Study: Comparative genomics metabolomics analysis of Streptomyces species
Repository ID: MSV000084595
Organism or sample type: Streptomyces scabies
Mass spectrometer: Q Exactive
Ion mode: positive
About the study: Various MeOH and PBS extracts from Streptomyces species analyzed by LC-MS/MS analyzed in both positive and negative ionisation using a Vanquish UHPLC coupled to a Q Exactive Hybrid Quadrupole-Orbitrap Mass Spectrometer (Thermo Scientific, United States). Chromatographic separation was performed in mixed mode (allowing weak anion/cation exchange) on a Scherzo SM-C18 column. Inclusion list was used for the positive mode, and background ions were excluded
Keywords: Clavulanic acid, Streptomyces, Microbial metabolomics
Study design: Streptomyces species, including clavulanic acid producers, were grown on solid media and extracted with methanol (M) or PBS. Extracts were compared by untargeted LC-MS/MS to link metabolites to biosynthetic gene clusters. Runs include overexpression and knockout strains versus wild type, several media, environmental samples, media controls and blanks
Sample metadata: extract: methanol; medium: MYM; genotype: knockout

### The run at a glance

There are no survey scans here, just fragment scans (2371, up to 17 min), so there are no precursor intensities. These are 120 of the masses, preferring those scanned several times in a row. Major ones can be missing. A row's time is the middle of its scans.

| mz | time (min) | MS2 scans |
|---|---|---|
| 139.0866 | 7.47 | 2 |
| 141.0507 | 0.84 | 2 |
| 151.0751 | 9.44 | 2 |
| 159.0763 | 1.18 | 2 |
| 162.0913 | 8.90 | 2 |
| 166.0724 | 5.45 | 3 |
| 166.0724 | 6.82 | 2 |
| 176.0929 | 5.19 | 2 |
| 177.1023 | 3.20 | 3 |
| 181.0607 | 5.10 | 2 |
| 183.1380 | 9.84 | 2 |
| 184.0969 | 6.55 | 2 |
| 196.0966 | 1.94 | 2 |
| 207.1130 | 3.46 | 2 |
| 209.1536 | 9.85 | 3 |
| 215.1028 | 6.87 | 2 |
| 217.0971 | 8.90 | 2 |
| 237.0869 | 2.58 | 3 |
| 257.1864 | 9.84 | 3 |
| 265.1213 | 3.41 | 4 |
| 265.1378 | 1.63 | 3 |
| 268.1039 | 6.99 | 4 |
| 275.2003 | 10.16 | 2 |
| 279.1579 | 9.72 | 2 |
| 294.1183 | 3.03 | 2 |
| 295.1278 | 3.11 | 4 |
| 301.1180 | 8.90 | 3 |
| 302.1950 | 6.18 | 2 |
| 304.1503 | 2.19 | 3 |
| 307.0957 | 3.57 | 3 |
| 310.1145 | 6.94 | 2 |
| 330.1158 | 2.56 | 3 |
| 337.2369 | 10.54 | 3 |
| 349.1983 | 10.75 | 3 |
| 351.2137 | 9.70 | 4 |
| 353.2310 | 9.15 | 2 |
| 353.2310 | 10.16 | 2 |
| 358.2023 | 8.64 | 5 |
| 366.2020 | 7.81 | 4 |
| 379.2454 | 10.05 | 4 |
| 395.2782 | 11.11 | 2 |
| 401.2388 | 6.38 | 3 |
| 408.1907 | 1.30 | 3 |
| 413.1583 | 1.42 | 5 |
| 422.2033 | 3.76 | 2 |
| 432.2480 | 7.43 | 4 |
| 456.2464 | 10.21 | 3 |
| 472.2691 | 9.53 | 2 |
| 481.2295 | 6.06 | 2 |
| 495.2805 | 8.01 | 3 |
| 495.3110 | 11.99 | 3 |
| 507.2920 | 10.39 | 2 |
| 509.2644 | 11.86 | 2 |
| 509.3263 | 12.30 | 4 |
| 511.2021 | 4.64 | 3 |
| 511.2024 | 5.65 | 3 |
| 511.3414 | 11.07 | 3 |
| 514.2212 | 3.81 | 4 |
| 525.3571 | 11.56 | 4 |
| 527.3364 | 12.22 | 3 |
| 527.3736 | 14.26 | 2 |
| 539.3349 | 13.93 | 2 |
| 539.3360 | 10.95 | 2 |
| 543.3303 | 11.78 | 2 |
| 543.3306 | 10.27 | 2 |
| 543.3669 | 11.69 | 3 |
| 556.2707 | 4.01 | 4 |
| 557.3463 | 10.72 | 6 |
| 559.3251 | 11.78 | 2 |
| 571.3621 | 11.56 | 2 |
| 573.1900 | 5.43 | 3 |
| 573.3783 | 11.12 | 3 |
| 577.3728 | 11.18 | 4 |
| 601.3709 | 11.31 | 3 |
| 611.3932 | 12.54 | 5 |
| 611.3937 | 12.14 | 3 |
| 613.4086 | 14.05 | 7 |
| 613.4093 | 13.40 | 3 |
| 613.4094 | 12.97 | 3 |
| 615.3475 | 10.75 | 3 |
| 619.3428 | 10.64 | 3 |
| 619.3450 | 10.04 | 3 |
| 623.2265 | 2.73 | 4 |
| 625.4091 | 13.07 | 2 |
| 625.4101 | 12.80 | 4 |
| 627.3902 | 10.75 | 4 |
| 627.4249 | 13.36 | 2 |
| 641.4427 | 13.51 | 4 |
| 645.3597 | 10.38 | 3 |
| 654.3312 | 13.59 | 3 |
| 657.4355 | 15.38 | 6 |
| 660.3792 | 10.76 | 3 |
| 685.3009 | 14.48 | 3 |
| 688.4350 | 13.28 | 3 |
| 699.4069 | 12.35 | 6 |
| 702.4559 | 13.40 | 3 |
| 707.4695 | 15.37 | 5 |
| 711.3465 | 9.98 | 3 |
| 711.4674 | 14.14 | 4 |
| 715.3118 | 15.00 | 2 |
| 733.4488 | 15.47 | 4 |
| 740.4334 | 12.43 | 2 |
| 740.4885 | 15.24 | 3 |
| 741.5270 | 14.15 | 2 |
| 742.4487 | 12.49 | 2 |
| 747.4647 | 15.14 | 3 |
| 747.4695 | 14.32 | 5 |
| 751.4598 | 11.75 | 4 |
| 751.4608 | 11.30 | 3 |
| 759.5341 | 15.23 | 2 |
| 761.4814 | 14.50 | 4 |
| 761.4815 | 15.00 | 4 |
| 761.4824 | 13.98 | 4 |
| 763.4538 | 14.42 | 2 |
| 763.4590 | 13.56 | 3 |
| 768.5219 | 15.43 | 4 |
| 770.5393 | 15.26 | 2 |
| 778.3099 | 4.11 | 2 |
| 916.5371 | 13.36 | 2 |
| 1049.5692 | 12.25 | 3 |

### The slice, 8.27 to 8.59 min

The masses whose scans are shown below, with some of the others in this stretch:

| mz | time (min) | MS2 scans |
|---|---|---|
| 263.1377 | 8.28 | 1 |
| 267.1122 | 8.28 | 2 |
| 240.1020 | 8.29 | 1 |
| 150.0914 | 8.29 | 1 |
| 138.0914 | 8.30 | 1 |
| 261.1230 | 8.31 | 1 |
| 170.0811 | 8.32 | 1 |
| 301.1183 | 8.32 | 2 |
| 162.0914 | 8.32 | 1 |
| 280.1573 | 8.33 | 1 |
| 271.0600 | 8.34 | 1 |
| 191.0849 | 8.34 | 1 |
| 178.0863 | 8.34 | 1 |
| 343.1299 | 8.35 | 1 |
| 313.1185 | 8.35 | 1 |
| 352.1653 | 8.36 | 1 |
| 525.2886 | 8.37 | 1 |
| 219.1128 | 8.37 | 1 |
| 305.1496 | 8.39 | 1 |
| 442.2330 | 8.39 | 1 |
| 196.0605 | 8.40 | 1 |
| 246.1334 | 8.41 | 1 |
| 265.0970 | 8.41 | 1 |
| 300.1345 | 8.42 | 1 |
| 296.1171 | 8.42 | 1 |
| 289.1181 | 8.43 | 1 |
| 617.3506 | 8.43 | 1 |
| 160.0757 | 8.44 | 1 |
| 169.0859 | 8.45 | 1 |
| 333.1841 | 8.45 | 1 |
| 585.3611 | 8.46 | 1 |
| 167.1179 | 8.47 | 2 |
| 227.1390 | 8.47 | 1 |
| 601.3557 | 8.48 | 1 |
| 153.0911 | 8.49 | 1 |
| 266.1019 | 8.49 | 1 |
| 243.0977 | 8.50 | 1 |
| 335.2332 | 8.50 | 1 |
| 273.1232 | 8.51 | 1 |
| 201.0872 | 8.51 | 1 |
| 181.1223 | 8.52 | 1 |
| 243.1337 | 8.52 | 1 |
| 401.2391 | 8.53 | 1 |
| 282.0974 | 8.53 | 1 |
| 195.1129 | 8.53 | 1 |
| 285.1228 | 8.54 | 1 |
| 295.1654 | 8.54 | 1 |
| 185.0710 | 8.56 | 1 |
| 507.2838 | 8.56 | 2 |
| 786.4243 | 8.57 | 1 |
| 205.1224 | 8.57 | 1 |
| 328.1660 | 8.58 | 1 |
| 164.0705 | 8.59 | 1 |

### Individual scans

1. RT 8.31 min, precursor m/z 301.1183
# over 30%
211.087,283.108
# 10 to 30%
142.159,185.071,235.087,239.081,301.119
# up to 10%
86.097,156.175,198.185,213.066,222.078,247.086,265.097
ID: Tentatively 3,4,5-trihydroxy-1-(9H-pyrido[3,4-b]indol-1-yl)pentan-1-one, O=C(CC(O)C(O)CO)c1nccc2c1[nH]c1ccccc12 (C16H16N2O4, [M+H]+). Class: Harmala alkaloids.
Peak formulas, by exact mass:
185.071 C11H9N2O+ loss of C5H8O3
211.087 C13H11N2O+ loss of C3H6O3
235.087 C15H11N2O+
239.081 C14H11N2O2+ loss of C2H6O2
247.086 C16H11N2O+ loss of 3 H2O
265.097 C16H13N2O2+ loss of 2 H2O
283.108 C16H15N2O3+ loss of H2O
301.119 C16H17N2O4+ (precursor)
Candidates for C16H16N2O4 [M+H]+, with the chance of each:
3,4,5-trihydroxy-1-(9H-pyrido[3,4-b]indol-1-yl)pentan-1-one, O=C(CC(O)C(O)CO)c1nccc2c1[nH]c1ccccc12, p=0.63
3,4,5-trihydroxy-2-(9H-pyrido[3,4-b]indol-1-yl)pentanal, O=CC(c1nccc2c1[nH]c1ccccc12)C(O)C(O)CO, p=0.03
other, p=0.34

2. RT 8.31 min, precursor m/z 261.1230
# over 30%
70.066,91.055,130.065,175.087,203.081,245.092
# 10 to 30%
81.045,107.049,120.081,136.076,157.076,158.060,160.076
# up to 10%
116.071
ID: C14H17N2O3+; most likely C14H16N2O3 as [M+H]+. No structure assigned.
Peak formulas, by exact mass:
70.066 C4H8N+ loss of C10H9NO3
81.045 C4H5N2+ loss of C10H12O3
91.055 C7H7+ loss of C7H10N2O3
107.049 C7H7O+ loss of C7H10N2O2
116.071 C5H10NO2+ loss of C9H7NO
120.081 C8H10N+ loss of C6H7NO3
130.065 C9H8N+ loss of C5H9NO3
136.076 C8H10NO+ loss of C6H7NO2
157.076 C10H9N2+ loss of C4H8O3
158.060 C10H8NO+ loss of C4H9NO2
160.076 C10H10NO+ loss of C4H7NO2
175.087 C10H11N2O+ loss of C4H6O2
203.081 C11H11N2O2+ loss of C3H6O
245.092 C13H13N2O3+ loss of CH4

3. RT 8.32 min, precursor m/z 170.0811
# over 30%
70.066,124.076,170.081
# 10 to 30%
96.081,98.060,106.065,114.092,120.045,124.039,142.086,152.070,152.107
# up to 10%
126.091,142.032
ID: Composition C8H12NO3+; not identified further.
Peak formulas, by exact mass:
70.066 C4H8N+ loss of C4H4O3
96.081 C6H10N+ loss of C2H2O3
98.060 C5H8NO+ loss of C3H4O2
106.065 C7H8N+ loss of CH2O2 + H2O
114.092 C6H12NO+ loss of C2O2
120.045 C7H6NO+
124.039 C6H6NO2+ loss of C2H6O
124.076 C7H10NO+ loss of CH2O2
126.091 C7H12NO+ loss of CO2
142.086 C7H12NO2+ loss of CO
152.070 C8H10NO2+ loss of H2O
170.081 C8H12NO3+ (precursor)
Candidates for C8H11NO3 [M+H]+, with the chance of each:
CC1OC(=O)C2CCCN2C1=O, p=0.13
other, p=0.87

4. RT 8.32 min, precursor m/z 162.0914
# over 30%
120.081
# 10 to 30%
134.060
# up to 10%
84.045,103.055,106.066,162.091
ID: Composition C10H12NO+; not identified further.
Peak formulas, by exact mass:
106.066 C7H8N+ loss of C3H4O
120.081 C8H10N+ loss of C2H2O
134.060 C8H8NO+ loss of C2H4
162.091 C10H12NO+ (precursor)

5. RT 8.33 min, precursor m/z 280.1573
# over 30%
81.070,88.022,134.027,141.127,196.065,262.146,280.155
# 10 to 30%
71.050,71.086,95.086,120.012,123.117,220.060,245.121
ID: Tentatively S-(1,4-dihydroxynonan-3-yl)-cysteine, CCCCCC(O)C(CCO)SCC(N)C(=O)O (C12H25NO4S, [M+H]+). Class: Carboxylic acids and derivatives.
Peak formulas, by exact mass:
71.050 C4H7O+
71.086 C5H11+
81.070 C6H9+
88.022 C3H6NS+ loss of C9H20O4
95.086 C7H11+
120.012 C3H6NO2S+ loss of C9H20O2
123.117 C9H15+
134.027 C4H8NO2S+ loss of C8H18O2
141.127 C9H17O+ loss of C3H9NO3S
196.065 C6H14NO4S+ loss of C6H12
245.121 C12H21O3S+ loss of H2O + NH3
280.155 C12H26NO4S+ (precursor)
Candidates for C12H25NO4S [M+H]+, with the chance of each:
S-(1,4-dihydroxynonan-3-yl)-cysteine, CCCCCC(O)C(CCO)SCC(N)C(=O)O, p=0.59
other, p=0.41

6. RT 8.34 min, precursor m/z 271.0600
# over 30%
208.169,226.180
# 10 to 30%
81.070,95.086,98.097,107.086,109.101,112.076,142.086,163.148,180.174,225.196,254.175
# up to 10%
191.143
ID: Ion formula probably C15H11O5+. Much of the strong signal is not assigned to this ion.

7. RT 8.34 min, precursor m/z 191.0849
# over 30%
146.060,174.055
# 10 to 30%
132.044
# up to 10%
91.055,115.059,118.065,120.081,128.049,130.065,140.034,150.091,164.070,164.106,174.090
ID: Ion formula probably C7H15N2O2S+. The call may need more than this one scan. Much of the strong signal is not assigned to this ion.

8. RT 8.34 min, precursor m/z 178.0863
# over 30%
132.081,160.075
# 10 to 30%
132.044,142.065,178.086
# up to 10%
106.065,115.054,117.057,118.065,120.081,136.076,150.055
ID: C10H12NO2+; most likely C10H11NO2 as [M+H]+. No structure assigned.
Peak formulas, by exact mass:
115.054 C9H7+ loss of CH5NO2
118.065 C8H8N+ loss of C2H4O2
132.044 C8H6NO+ loss of C2H6O
132.081 C9H10N+ loss of CH2O2
136.076 C8H10NO+ loss of C2H2O
142.065 C10H8N+ loss of 2 H2O
160.075 C10H10NO+ loss of H2O
178.086 C10H12NO2+ (precursor)
Candidates for C10H11NO2 [M+H]+, with the chance of each:
3-(2-hydroxyethyl)-1,3-dihydroindol-2-one, O=C1Nc2ccccc2C1CCO, p=0.09
3-hydroxy-1,3,4,5-tetrahydro-1-benzazepin-2-one, O=C1Nc2ccccc2CCC1O, p=0.08
3a-Hydroxyfuroindoline, OC12CCOC1Nc1ccccc12, p=0.04
CC1c2ccccc2NC(=O)C1O (in silico), p=0.03
other, p=0.76

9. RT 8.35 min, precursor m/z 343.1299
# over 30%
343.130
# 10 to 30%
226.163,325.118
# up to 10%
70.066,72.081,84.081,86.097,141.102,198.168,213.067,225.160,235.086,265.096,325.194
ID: By mass alone: 141.102 C7H13N2O+, 86.097 C5H12N+, 84.081 C5H10N+, 72.081 C4H10N+, 70.066 C4H8N+. Formula: undetermined. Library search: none.

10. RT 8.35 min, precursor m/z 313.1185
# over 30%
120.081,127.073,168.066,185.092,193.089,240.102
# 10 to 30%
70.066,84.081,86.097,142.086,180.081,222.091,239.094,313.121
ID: C17H17N2O4+; most likely C17H16N2O4 as [M+H]+. No structure assigned.
Peak formulas, by exact mass:
70.066 C4H8N+
84.081 C5H10N+
120.081 C8H10N+ loss of C9H7NO4
142.086 C7H12NO2+ loss of C10H5NO2
168.066 C8H10NO3+ loss of C9H7NO
180.081 C13H10N+ loss of C4H7NO4
193.089 C14H11N+•
222.091 C15H12NO+ loss of C2H5NO3
239.094 C15H13NO2+•
240.102 C15H14NO2+ loss of C2H3NO2
313.121 C17H17N2O4+ (precursor)

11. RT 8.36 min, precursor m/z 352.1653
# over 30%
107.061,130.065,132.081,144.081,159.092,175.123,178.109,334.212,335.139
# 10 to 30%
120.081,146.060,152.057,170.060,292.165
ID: Composition C20H22N3O3+; not identified further. Class: Carboxylic acids and derivatives.
Peak formulas, by exact mass:
107.061 C6H7N2+
120.081 C8H10N+
130.065 C9H8N+
132.081 C9H10N+
144.081 C10H10N+
146.060 C9H8NO+
159.092 C10H11N2+ loss of C10H11NO3
170.060 C11H8NO+ loss of C9H14N2O2
175.123 C11H15N2+ loss of C9H7NO3
335.139 C20H19N2O3+ loss of NH3

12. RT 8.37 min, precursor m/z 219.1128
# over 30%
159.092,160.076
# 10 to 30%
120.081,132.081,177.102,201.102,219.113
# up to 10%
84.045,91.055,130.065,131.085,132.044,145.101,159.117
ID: C12H15N2O2+; most likely C12H14N2O2 as [M+H]+. No structure assigned. Class: Indoles and derivatives.
Peak formulas, by exact mass:
84.045 C4H6NO+ loss of C8H9NO
120.081 C8H10N+ loss of C4H5NO2
130.065 C9H8N+ loss of C3H7NO2
132.081 C9H10N+ loss of C3H5NO2
159.092 C10H11N2+ loss of C2H4O2
160.076 C10H10NO+ loss of C2H5NO
177.102 C10H13N2O+ loss of C2H2O
201.102 C12H13N2O+ loss of H2O
219.113 C12H15N2O2+ (precursor)
Candidates for C12H14N2O2 [M+H]+, with the chance of each:
N-Acetylserotonin, CC(=O)NCCc1c[nH]c2ccc(O)cc12, p=0.11
3a-acetoxyl-1,2,3,3a,8,8a-hexahydropyrrolo-[2,3-b]indol, CC(=O)OC12CCNC1Nc1ccccc12, p=0.03
other, p=0.86

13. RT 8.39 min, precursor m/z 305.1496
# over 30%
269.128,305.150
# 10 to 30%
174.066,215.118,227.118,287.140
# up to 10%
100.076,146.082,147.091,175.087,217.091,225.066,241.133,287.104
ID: C16H21N2O4+; most likely C16H20N2O4 as [M+H]+. No structure assigned.
Peak formulas, by exact mass:
100.076 C5H10NO+
146.082 C6H12NO3+ loss of C10H9NO
147.091 C9H11N2+ loss of C7H10O4
175.087 C10H11N2O+ loss of C6H10O3
215.118 C13H15N2O+ loss of C3H6O3
225.066 C13H9N2O2+
227.118 C14H15N2O+ loss of C2H6O3
241.133 C15H17N2O+ loss of CH2O2 + H2O
269.128 C16H17N2O2+ loss of 2 H2O
287.140 C16H19N2O3+ loss of H2O
305.150 C16H21N2O4+ (precursor)
Candidates for C16H20N2O4 [M+H]+, with the chance of each:
OCC1C(O)C(O)C(O)c2nc(CCc3ccccc3)cn21, p=0.14
other, p=0.86

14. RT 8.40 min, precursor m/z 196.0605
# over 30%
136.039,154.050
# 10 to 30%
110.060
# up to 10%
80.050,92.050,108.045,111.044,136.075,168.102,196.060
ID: Composition C9H10NO4+; not identified further. Class: Benzene and substituted derivatives.
Peak formulas, by exact mass:
110.060 C6H8NO+ loss of C3H2O3
111.044 C6H7O2+ loss of C3H3NO2
136.039 C7H6NO2+ loss of C2H4O2
154.050 C7H8NO3+ loss of C2H2O
196.060 C9H10NO4+ (precursor)

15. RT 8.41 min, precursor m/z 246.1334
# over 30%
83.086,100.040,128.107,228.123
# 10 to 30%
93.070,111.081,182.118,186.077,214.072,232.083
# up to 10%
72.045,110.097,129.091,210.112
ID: C11H20NO5+; most likely C11H19NO5 as [M+H]+. No structure assigned. Class: Fatty Acyls.
Peak formulas, by exact mass:
72.045 C3H6NO+ loss of C8H14O4
83.086 C6H11+ loss of C5H9NO5
93.070 C7H9+ loss of C4H11NO5
100.040 C4H6NO2+ loss of C7H14O3
110.097 C7H12N+ loss of C4H8O5
111.081 C7H11O+ loss of C4H9NO4
128.107 C7H14NO+ loss of C4H6O4
129.091 C7H13O2+ loss of C4H7NO3
182.118 C10H16NO2+ loss of CH2O2 + H2O
186.077 C8H12NO4+ loss of C3H8O
210.112 C11H16NO3+ loss of 2 H2O
228.123 C11H18NO4+ loss of H2O
Candidates for C11H19NO5 [M+H]+, with the chance of each:
O=C(O)CCCCCCNC(=O)CCC(=O)O (in silico), p=0.14
6-(3-carboxypropanoylamino)-2-methylhexanoic acid, CC(CCCCNC(=O)CCC(=O)O)C(=O)O, p=0.05
other, p=0.81

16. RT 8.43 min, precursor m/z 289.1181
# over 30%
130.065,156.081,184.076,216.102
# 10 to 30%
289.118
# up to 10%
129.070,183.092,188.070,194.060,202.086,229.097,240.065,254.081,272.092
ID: Formula C15H16N2O4 ([M+H]+), rings plus double bonds: 9. No structure assigned.
Peak formulas, by exact mass:
129.070 C10H9+ loss of C5H8N2O4
130.065 C9H8N+ loss of C6H9NO4
156.081 C11H10N+ loss of C4H7NO4
183.092 C12H11N2+ loss of C3H6O4
184.076 C12H10NO+ loss of C3H7NO3
188.070 C11H10NO2+ loss of C4H7NO2
194.060 C13H8NO+
202.086 C12H12NO2+ loss of C3H5NO2
216.102 C13H14NO2+ loss of C2H3NO2
229.097 C13H13N2O2+ loss of C2H4O2
240.065 C14H10NO3+
254.081 C15H12NO3+ loss of H2O + NH3
272.092 C15H14NO4+ loss of NH3
289.118 C15H17N2O4+ (precursor)

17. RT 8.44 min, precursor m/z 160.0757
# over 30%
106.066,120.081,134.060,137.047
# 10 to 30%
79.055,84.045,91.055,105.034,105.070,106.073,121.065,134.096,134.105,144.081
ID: Composition C10H10NO+; not identified further.
Peak formulas, by exact mass:
79.055 C6H7+ loss of C4H3NO
84.045 C4H6NO+ loss of C6H4
91.055 C7H7+ loss of C3H3NO
105.034 C7H5O+ loss of C3H5N
105.070 C8H9+ loss of C2HNO
106.066 C7H8N+ loss of C3H2O
121.065 C8H9O+ loss of C2HN
134.060 C8H8NO+ loss of C2H2

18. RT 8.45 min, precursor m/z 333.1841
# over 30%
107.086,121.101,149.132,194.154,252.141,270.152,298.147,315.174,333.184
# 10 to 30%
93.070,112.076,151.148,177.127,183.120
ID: C15H29N2O4S+; most likely C15H28N2O4S as [M+H]+. No structure assigned. Class: Carboxylic acids and derivatives.
Peak formulas, by exact mass:
93.070 C7H9+
107.086 C8H11+
112.076 C6H10NO+
121.101 C9H13+
149.132 C11H17+ loss of C4H12N2O4S
151.148 C11H19+ loss of C4H10N2O4S
177.127 C12H17O+
183.120 C11H19S+ loss of C4H10N2O4
194.154 C12H20NO+ loss of C3H9NO3S
252.141 C14H22NOS+
270.152 C14H24NO2S+ loss of CH5NO2
298.147 C15H24NO3S+ loss of H2O + NH3
315.174 C15H27N2O3S+ loss of H2O
333.184 C15H29N2O4S+ (precursor)

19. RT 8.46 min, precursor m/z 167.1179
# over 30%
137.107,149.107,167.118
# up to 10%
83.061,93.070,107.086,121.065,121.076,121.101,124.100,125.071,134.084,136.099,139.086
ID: Composition C9H15N2O+; not identified further.
Peak formulas, by exact mass:
107.086 C8H11+ loss of CH4N2O
121.076 C7H9N2+ loss of C2H6O
137.107 C8H13N2+ loss of CH2O
149.107 C9H13N2+ loss of H2O
167.118 C9H15N2O+ (precursor)

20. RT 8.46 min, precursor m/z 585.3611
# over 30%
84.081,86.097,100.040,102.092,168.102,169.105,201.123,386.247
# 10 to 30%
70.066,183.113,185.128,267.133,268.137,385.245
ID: Formula C27H48N6O8, ion [M+H]+. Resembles dehydroxynocardamine (O=C1CCC(O)=NCCCCCN=C(O)CCC(O)=NCCCCCN(O)C(=O)CCC(O)=NCCCCCN1O) but not peak for peak; possibly an isomer. Compound class: Phenylpropanoids and polyketides / Macrolactams.
Peak formulas, by exact mass:
70.066 C4H8N+
84.081 C5H10N+
86.097 C5H12N+
100.040 C4H6NO2+
102.092 C5H12NO+
168.102 C9H14NO2+
183.113 C9H15N2O2+
185.128 C9H17N2O2+
201.123 C9H17N2O3+
267.133 C11H17N5O3+•
385.245 C18H33N4O5+

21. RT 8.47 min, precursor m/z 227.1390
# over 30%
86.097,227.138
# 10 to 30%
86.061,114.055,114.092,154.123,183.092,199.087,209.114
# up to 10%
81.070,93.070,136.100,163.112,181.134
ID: C11H19N2O3+; most likely C11H18N2O3 as [M+H]+. No structure assigned. Class: Carboxylic acids and derivatives.
Peak formulas, by exact mass:
81.070 C6H9+ loss of C5H10N2O3
86.061 C4H8NO+ loss of C7H11NO2
86.097 C5H12N+ loss of C6H7NO3
93.070 C7H9+ loss of C4H10N2O3
114.055 C5H8NO2+ loss of C6H11NO
114.092 C6H12NO+ loss of C5H7NO2
154.123 C9H16NO+ loss of C2H3NO2
181.134 C10H17N2O+ loss of CH2O2
227.138 C11H19N2O3+ (precursor)
Candidates for C11H18N2O3 [M+H]+, with the chance of each:
CC(C)CC1NC(=O)C2C(O)CCN2C1=O, p=0.07
cyclo(L-Leu-L-4-Hyp), CC(C)CC1NC(=O)C2CC(O)CN2C1=O, p=0.06
CC(C)CC1N=C(O)C2CCC(O)N2C1=O, p=0.04
other, p=0.83

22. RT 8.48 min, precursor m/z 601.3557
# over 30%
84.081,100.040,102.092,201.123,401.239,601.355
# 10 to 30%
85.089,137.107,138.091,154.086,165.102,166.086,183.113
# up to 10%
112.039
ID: [M+H]+ of deferrioxamine E (C27H48N6O9); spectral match. O=C1CCC(=O)N(O)CCCCCNC(=O)CCC(=O)N(O)CCCCCNC(=O)CCC(=O)N(O)CCCCCN1. Class: Phenylpropanoids and polyketides / Macrolactams.
Peak formulas, by exact mass:
84.081 C5H10N+
100.040 C4H6NO2+
102.092 C5H12NO+
112.039 C5H6NO2+
137.107 C8H13N2+
138.091 C8H12NO+
154.086 C8H12NO2+
165.102 C9H13N2O+
166.086 C9H12NO2+
183.113 C9H15N2O2+
201.123 C9H17N2O3+
401.239 C18H33N4O6+
601.355 C27H49N6O9+ (precursor)

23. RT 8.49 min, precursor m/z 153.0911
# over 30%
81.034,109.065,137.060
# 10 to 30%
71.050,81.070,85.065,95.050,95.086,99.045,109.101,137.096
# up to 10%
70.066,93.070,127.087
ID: Composition C9H13O2+; not identified further.
Peak formulas, by exact mass:
71.050 C4H7O+ loss of C5H6O
81.034 C5H5O+ loss of C4H8O
81.070 C6H9+ loss of C3H4O2
85.065 C5H9O+ loss of C4H4O
93.070 C7H9+ loss of C2H4O2
95.050 C6H7O+ loss of C3H6O
95.086 C7H11+ loss of C2H2O2
99.045 C5H7O2+ loss of C4H6
109.065 C7H9O+ loss of C2H4O
109.101 C8H13+ loss of CO2
137.060 C8H9O2+ loss of CH4

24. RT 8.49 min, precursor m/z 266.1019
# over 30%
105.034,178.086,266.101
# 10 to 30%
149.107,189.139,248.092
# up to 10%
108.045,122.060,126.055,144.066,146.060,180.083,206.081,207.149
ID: Composition C13H16NO5+; not identified further.
Peak formulas, by exact mass:
105.034 C7H5O+ loss of C6H11NO4
108.045 C6H6NO+ loss of C7H10O4
122.060 C7H8NO+ loss of C6H8O4
126.055 C6H8NO2+ loss of C7H8O3
144.066 C6H10NO3+ loss of C7H6O2
146.060 C9H8NO+ loss of C4H8O4
178.086 C10H12NO2+ loss of C3H4O3
206.081 C11H12NO3+ loss of C2H4O2
248.092 C13H14NO4+ loss of H2O
266.101 C13H16NO5+ (precursor)

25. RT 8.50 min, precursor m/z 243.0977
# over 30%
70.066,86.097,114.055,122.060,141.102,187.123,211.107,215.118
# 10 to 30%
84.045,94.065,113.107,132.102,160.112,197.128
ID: Composition C10H15N2O5+; not identified further.
Peak formulas, by exact mass:
70.066 C4H8N+ loss of C6H7NO5
84.045 C4H6NO+ loss of C6H9NO4
86.097 C5H12N+ loss of C5H3NO5
94.065 C6H8N+ loss of C4H7NO5
113.107 C6H13N2+ loss of C4H2O5
114.055 C5H8NO2+ loss of C5H7NO3
122.060 C7H8NO+ loss of C3H7NO4
141.102 C7H13N2O+ loss of C3H2O4

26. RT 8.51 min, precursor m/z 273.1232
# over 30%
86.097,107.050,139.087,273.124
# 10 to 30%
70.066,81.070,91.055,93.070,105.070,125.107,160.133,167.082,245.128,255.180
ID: C15H17N2O3+; most likely C15H16N2O3 as [M+H]+. No structure assigned.
Peak formulas, by exact mass:
70.066 C4H8N+
81.070 C6H9+ loss of C9H8N2O3
86.097 C5H12N+ loss of C10H5NO3
91.055 C7H7+ loss of C8H10N2O3
93.070 C7H9+ loss of C8H8N2O3
105.070 C8H9+ loss of C7H8N2O3
107.050 C7H7O+ loss of C8H10N2O2
125.107 C7H13N2+ loss of C8H4O3
139.087 C7H11N2O+ loss of C8H6O2
167.082 C8H11N2O2+ loss of C7H6O
245.128 C14H17N2O2+ loss of CO
273.124 C15H17N2O3+ (precursor)
Candidates for C15H16N2O3 [M+H]+, with the chance of each:
O=C1NC(Cc2ccc(O)cc2)C(=O)N2CCCC=C12 (in silico), p=0.08
CN1C(=O)C2CCCN2C(=O)C1=Cc1ccc(O)cc1, p=0.04
other, p=0.88

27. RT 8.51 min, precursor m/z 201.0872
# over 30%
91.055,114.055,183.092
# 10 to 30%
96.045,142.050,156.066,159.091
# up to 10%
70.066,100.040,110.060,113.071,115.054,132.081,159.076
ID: Composition C8H13N2O4+; not identified further. Class: Carboxylic acids and derivatives.
Peak formulas, by exact mass:
70.066 C4H8N+ loss of C4H5NO4
91.055 C7H7+ loss of CH6N2O4
96.045 C5H6NO+ loss of C3H7NO3
100.040 C4H6NO2+ loss of C4H7NO2
110.060 C6H8NO+ loss of C2H5NO3
113.071 C5H9N2O+ loss of C3H4O3
114.055 C5H8NO2+ loss of C3H5NO2
142.050 C6H8NO3+ loss of C2H5NO
156.066 C7H10NO3+ loss of CH3NO
159.076 C6H11N2O3+ loss of C2H2O

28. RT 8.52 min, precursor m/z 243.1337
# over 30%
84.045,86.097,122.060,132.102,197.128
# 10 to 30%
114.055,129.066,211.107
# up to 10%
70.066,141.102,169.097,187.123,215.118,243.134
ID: Composition C11H19N2O4+; not identified further. Class: Carboxylic acids and derivatives.
Peak formulas, by exact mass:
70.066 C4H8N+ loss of C7H11NO4
84.045 C4H6NO+ loss of C7H13NO3
86.097 C5H12N+ loss of C6H7NO4
114.055 C5H8NO2+ loss of C6H11NO2
122.060 C7H8NO+ loss of C4H11NO3
129.066 C5H9N2O2+ loss of C6H10O2
132.102 C6H14NO2+ loss of C5H5NO2
141.102 C7H13N2O+ loss of C4H6O3
169.097 C8H13N2O2+ loss of C3H6O2
197.128 C10H17N2O2+ loss of CH2O2
211.107 C10H15N2O3+ loss of CH4O
243.134 C11H19N2O4+ (precursor)

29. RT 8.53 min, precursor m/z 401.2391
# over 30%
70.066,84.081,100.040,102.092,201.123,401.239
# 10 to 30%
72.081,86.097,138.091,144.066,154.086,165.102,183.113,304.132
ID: [M+H]+, C18H32N4O6, O=C1CCC(=O)N(O)CCCCCNC(=O)CCC(=O)N(O)CCCCCN1, Bisucaberin [level 2]. (Macrolactams).
Peak formulas, by exact mass:
70.066 C4H8N+
72.081 C4H10N+
84.081 C5H10N+
86.097 C5H12N+
100.040 C4H6NO2+
102.092 C5H12NO+
138.091 C8H12NO+
154.086 C8H12NO2+
165.102 C9H13N2O+
183.113 C9H15N2O2+
201.123 C9H17N2O3+
401.239 C18H33N4O6+ (precursor)

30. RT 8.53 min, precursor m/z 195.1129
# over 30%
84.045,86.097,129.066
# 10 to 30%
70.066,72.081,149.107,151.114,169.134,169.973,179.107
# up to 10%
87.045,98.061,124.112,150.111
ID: Ion formula probably C10H15N2O2+.
Peak formulas, by exact mass:
70.066 C4H8N+ loss of C6H7NO2
72.081 C4H10N+ loss of C6H5NO2
84.045 C4H6NO+ loss of C6H9NO
86.097 C5H12N+ loss of C5H3NO2
87.045 C4H7O2+ loss of C6H8N2
98.061 C5H8NO+ loss of C5H7NO
124.112 C8H14N+ loss of C2HNO2
129.066 C5H9N2O2+ loss of C5H6
149.107 C9H13N2+ loss of CH2O2

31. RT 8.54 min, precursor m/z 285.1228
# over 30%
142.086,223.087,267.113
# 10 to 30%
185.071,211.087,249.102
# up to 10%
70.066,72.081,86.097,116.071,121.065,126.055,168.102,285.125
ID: Ion formula probably C16H17N2O3+.
Peak formulas, by exact mass:
70.066 C4H8N+
72.081 C4H10N+
116.071 C5H10NO2+ loss of C11H7NO
121.065 C8H9O+ loss of C8H8N2O2
126.055 C6H8NO2+ loss of C10H9NO
142.086 C7H12NO2+ loss of C9H5NO
185.071 C11H9N2O+ loss of C5H8O2
211.087 C13H11N2O+ loss of C3H6O2
223.087 C14H11N2O+ loss of C2H6O2
249.102 C16H13N2O+ loss of 2 H2O
267.113 C16H15N2O2+ loss of H2O
285.125 C16H17N2O3+ (precursor)

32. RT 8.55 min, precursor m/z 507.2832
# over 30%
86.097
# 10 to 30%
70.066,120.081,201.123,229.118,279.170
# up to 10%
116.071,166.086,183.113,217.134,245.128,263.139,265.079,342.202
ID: C25H39N4O7+; most likely C25H38N4O7 as [M+H]+. No structure assigned. Class: Polypeptides.
Peak formulas, by exact mass:
70.066 C4H8N+
86.097 C5H12N+
120.081 C8H10N+
166.086 C9H12NO2+
183.113 C9H15N2O2+
201.123 C9H17N2O3+
217.134 C13H17N2O+
229.118 C10H17N2O4+
279.170 C15H23N2O3+

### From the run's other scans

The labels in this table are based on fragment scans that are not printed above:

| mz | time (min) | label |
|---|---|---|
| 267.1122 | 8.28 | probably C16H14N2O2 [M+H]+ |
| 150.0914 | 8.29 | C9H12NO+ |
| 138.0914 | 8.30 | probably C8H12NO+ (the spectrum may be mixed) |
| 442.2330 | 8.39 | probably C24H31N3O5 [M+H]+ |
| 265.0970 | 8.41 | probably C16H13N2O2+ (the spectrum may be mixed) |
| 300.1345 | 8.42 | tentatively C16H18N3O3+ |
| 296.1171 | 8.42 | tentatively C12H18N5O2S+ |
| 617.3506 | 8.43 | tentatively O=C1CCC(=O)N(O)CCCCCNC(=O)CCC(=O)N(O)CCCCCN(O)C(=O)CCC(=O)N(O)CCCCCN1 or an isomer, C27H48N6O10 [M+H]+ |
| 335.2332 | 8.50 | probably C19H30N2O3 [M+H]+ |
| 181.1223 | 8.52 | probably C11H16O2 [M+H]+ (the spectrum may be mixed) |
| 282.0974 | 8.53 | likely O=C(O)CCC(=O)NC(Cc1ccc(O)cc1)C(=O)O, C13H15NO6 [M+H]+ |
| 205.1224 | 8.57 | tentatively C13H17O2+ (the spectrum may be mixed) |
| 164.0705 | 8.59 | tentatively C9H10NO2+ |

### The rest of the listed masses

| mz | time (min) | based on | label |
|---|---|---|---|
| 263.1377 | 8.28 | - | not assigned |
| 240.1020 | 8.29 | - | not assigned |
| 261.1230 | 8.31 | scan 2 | probably C14H16N2O3 [M+H]+ |
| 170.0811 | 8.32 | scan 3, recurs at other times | C8H12NO3+ (perhaps background, or a peak's tail) |
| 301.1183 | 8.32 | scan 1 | tentatively 3,4,5-trihydroxy-1-(9H-pyrido[3,4-b]indol-1-yl)pentan-1-one, C16H16N2O4 [M+H]+ |
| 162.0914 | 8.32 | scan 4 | C10H12NO+ |
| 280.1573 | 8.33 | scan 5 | tentatively S-(1,4-dihydroxynonan-3-yl)-cysteine, C12H25NO4S [M+H]+ |
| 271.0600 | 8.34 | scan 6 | tentatively C15H11O5+ (the spectrum may be mixed) |
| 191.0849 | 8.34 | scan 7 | tentatively C7H15N2O2S+ (the spectrum may be mixed) |
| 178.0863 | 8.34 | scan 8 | probably C10H11NO2 [M+H]+ |
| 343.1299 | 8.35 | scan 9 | not assigned |
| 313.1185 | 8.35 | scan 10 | probably C17H16N2O4 [M+H]+ |
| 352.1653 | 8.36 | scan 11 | C20H22N3O3+ |
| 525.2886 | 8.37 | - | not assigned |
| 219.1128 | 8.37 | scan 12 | probably C12H14N2O2 [M+H]+ |
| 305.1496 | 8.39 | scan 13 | probably C16H20N2O4 [M+H]+ |
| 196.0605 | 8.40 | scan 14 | C9H10NO4+ |
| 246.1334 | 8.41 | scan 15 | probably C11H19NO5 [M+H]+ |
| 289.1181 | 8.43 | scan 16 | probably C15H16N2O4 [M+H]+ |
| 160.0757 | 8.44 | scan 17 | C10H10NO+ |
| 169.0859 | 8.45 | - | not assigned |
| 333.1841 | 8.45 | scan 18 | probably C15H28N2O4S [M+H]+ |
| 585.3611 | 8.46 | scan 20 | tentatively dehydroxynocardamine or an isomer, C27H48N6O8 [M+H]+ |
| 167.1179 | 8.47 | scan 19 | C9H15N2O+ |
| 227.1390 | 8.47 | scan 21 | probably C11H18N2O3 [M+H]+ |
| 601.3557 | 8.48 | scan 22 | putatively deferrioxamine E, C27H48N6O9 [M+H]+ |
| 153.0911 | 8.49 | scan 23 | C9H13O2+ |
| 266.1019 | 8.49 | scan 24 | C13H16NO5+ |
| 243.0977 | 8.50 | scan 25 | C10H15N2O5+ |
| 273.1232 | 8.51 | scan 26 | probably C15H16N2O3 [M+H]+ |
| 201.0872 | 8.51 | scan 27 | C8H13N2O4+ |
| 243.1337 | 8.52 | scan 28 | C11H19N2O4+ |
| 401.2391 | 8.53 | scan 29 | putatively Bisucaberin, C18H32N4O6 [M+H]+ |
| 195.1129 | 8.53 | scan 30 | tentatively C10H15N2O2+ |
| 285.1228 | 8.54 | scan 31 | tentatively C16H17N2O3+ |
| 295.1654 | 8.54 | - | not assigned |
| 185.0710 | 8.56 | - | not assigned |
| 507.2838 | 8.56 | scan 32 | probably C25H38N4O7 [M+H]+ |
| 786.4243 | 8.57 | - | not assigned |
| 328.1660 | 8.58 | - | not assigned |